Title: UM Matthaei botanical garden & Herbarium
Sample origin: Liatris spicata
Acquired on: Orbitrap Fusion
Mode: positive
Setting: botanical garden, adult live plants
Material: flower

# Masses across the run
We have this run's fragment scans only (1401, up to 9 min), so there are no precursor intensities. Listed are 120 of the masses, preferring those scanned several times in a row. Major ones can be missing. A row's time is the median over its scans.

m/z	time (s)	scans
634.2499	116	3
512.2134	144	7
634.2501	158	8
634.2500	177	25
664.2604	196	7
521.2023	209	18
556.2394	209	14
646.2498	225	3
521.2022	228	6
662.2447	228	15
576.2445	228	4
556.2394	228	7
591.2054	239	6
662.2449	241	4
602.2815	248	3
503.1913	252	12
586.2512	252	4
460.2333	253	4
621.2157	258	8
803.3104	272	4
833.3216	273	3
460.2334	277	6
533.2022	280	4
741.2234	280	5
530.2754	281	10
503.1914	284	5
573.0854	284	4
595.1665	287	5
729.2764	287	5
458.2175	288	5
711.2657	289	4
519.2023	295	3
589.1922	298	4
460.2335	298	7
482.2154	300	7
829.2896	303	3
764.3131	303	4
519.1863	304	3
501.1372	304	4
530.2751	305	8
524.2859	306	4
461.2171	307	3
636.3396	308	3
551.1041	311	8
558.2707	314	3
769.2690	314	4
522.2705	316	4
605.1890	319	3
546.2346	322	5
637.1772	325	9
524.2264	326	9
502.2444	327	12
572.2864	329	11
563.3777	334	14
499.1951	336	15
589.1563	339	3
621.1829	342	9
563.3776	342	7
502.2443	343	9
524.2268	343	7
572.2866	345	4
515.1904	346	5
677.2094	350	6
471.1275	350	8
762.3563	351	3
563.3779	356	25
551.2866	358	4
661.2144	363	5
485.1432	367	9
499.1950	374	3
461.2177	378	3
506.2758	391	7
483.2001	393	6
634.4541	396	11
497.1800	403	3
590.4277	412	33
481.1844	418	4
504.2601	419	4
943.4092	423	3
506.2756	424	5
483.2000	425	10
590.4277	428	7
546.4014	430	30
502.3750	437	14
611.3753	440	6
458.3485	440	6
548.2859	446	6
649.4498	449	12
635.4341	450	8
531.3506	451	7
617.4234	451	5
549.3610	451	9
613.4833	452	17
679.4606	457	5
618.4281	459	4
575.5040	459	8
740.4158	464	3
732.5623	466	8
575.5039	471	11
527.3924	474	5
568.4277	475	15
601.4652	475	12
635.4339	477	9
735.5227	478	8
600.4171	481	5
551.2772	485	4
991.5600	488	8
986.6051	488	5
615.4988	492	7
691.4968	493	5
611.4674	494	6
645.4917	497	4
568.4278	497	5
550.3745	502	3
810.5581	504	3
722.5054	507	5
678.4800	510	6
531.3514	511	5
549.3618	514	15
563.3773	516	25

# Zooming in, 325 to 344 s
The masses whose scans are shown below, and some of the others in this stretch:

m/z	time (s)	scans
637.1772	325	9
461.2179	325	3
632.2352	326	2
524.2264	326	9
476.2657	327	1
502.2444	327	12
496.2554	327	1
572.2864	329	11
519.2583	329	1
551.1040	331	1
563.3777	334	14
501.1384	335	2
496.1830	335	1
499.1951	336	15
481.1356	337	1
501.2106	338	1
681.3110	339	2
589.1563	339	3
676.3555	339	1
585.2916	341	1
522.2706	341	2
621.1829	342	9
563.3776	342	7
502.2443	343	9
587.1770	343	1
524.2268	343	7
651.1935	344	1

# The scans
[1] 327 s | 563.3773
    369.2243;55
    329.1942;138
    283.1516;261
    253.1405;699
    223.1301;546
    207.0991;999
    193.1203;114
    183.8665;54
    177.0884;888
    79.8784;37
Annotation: Tentative formulas, best first: C27H56NaO10+, score 0.34.

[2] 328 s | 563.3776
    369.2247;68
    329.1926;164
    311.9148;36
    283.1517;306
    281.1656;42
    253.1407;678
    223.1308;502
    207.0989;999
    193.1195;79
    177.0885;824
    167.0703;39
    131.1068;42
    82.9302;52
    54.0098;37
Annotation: Tentative formulas, best first: C27H56NaO10+, score 0.26.

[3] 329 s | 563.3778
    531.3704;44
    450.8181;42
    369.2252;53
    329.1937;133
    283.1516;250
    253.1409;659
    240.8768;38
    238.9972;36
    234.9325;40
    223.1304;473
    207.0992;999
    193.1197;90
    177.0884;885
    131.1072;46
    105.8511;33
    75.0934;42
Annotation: Tentative formulas, best first: C27H56NaO10+, score 0.13.

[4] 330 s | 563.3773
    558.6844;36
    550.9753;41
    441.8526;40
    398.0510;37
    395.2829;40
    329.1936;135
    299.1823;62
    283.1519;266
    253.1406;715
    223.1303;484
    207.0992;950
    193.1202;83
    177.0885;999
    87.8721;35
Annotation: Tentative formulas, best first: C27H56NaO10+, score 0.57. The first would be C27H56O10 as [M+Na]+.

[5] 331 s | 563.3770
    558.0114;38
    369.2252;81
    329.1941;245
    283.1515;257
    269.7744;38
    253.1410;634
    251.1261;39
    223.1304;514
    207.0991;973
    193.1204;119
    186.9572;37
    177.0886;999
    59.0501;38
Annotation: Tentative formulas, best first: C27H56NaO10+, score 0.55. The first would be C27H56O10 as [M+Na]+.

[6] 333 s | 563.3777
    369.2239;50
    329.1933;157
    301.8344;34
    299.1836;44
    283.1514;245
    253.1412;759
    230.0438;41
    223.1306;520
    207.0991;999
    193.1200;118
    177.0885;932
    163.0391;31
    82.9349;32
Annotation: Tentative formulas, best first: C27H56NaO10+, score 0.13.

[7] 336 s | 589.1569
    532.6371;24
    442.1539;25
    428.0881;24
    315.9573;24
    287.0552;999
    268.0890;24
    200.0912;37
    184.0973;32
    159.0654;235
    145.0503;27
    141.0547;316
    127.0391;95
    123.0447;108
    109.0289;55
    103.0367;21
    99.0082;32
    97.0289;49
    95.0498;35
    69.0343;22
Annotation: Tentative composition C28H29O14+.

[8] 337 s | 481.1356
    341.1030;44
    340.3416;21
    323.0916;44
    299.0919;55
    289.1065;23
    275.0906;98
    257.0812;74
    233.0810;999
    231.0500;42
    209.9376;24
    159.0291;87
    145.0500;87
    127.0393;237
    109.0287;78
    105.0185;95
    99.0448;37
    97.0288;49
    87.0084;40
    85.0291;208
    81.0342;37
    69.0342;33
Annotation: By mass alone: 127.0393 C6H7O3+, 109.0287 C6H5O2+, 105.0185 C3H5O4+, 85.0291 C4H5O2+. Tentative formulas, best first: C22H25O12+, score 0.56. The first would be C22H24O12 as [M+H]+.

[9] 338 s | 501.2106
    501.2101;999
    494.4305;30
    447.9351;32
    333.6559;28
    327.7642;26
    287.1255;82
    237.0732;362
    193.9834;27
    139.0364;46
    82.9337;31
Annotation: Tentative composition C25H34NaO9+.

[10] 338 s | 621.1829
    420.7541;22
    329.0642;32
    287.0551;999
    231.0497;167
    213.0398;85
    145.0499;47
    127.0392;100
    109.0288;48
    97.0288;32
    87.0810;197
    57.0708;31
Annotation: Tentative composition C29H33O15+.

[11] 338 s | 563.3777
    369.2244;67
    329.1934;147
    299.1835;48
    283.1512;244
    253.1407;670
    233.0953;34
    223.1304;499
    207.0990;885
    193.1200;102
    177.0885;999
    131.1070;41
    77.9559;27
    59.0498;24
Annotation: Tentative formulas, best first: C27H56NaO10+, score 0.12.

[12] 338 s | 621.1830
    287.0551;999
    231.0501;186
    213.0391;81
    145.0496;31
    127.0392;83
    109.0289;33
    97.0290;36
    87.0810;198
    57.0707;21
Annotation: Tentative composition C29H33O15+.

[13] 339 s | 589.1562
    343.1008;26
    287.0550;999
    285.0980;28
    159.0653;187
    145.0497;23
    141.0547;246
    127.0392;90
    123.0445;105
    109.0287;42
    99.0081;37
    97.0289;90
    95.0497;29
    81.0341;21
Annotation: Assigned ions: 287.0550 C15H11O6+, 159.0653 C7H11O4+, 141.0547 C7H9O3+, 127.0392 C6H7O3+, 123.0445 C7H7O2+, 97.0289 C5H5O2+. Tentative composition C28H29O14+.

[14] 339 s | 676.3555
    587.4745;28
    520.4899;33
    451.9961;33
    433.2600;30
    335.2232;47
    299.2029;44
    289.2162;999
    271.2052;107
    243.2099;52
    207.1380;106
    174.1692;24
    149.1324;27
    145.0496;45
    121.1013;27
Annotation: Fragment formulas: 289.2162 C19H29O2+, 271.2052 C19H27O+, 243.2099 C18H27+, 207.1380 C13H19O2+. Tentative composition C32H54NO14+.
Ranked candidates for C32H50O14 [M+NH4]+: CC1(C(=O)OC2OC(CO)C(O)C(O)C2O)CCCC2(C)C3CCC4(OC5OC(CO)C(O)C(O)C5O)CC3(C=C4CO)CCC12 (13%) | not listed (87%)

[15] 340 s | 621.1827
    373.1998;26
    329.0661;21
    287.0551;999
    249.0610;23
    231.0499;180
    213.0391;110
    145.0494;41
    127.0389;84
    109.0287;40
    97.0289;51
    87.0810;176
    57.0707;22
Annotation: Tentative composition C29H33O15+.

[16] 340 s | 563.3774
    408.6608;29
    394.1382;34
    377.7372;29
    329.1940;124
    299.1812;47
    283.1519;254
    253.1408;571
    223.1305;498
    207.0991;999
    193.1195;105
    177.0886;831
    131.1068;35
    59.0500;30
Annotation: Tentative formulas, best first: C27H56NaO10+, score 0.44.

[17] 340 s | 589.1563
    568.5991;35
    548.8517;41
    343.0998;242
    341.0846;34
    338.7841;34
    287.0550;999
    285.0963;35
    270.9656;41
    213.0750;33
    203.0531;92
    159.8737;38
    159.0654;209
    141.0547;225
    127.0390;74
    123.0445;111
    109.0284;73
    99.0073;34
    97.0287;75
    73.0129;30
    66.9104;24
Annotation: Peaks explained: 287.0550 C15H11O6+, 159.0654 C7H11O4+, 141.0547 C7H9O3+, 123.0445 C7H7O2+. C28H29O14+; most likely C28H28O14 as [M+H]+. No structure assigned.

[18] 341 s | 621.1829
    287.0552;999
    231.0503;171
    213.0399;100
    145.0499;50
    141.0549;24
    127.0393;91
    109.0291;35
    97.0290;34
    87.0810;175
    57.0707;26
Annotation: Assigned product ions: 287.0552 C15H11O6+, 231.0503 C9H11O7+, 213.0399 C9H9O6+, 87.0810 C5H11O+. Tentative composition C29H33O15+.

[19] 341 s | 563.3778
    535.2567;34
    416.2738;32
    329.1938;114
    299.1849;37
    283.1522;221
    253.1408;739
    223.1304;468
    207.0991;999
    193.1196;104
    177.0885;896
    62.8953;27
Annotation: Tentative formulas, best first: C27H56NaO10+, score 0.26.

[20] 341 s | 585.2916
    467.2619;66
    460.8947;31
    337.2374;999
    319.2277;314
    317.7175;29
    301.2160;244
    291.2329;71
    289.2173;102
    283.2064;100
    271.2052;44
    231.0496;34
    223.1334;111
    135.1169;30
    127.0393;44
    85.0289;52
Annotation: C29H45O12+; most likely C29H44O12 as [M+H]+. No structure assigned.

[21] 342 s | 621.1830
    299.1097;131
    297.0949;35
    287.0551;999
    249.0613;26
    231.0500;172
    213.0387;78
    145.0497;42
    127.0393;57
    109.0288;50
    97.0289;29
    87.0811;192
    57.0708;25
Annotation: Tentative composition C29H33O15+.

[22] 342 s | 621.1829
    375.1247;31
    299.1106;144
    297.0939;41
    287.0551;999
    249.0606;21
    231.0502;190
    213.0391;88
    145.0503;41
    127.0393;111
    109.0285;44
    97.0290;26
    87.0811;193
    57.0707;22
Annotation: Tentative composition C29H33O15+.

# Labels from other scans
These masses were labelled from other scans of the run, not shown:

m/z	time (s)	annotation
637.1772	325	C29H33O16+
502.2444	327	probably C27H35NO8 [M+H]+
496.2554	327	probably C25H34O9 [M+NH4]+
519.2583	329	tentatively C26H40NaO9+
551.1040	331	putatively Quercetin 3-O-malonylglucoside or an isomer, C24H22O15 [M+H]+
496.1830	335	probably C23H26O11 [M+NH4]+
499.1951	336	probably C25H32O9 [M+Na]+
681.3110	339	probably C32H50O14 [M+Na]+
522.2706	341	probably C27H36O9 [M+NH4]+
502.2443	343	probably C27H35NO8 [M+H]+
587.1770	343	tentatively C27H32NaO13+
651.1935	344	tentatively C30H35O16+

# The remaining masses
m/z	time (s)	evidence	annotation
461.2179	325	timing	probably [M+H-H2O]+ of the molecule that gives 496.2554 (C25H34O9)
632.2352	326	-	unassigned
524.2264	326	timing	probably [M+Na]+ of the molecule that gives 502.2444 (C27H35NO8)
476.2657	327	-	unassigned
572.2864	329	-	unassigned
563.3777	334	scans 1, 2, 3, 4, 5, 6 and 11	unassigned
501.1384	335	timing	probably [M+Na]+ of the molecule that gives 496.1830 (C23H26O11)
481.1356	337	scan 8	unassigned
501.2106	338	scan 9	tentatively C25H34NaO9+
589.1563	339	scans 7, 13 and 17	probably C28H28O14 [M+H]+
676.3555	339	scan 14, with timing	probably [M+NH4]+ of the molecule that gives 681.3110 (C32H50O14)
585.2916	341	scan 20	probably C29H44O12 [M+H]+
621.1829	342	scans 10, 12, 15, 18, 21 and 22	tentatively C29H33O15+
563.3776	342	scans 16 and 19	unassigned
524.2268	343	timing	probably [M+Na]+ of the molecule that gives 502.2443 (C27H35NO8)

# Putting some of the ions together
- At 327 s, 2 masses probably come from one molecule, C27H35NO8: 502.2444 [M+H]+ and 524.2264 [M+Na]+.
- At 327 s, 2 masses probably come from one molecule, C25H34O9: 496.2554 [M+NH4]+ and 461.2179 [M+H-H2O]+.
- At 335 s, 2 masses probably come from one molecule, C23H26O11: 496.1830 [M+NH4]+ and 501.1384 [M+Na]+.
- At 339 s, 2 masses probably come from one molecule, C32H50O14: 681.3110 [M+Na]+ and 676.3555 [M+NH4]+.
- At 343 s, 2 masses probably come from one molecule, C27H35NO8: 502.2443 [M+H]+ and 524.2268 [M+Na]+.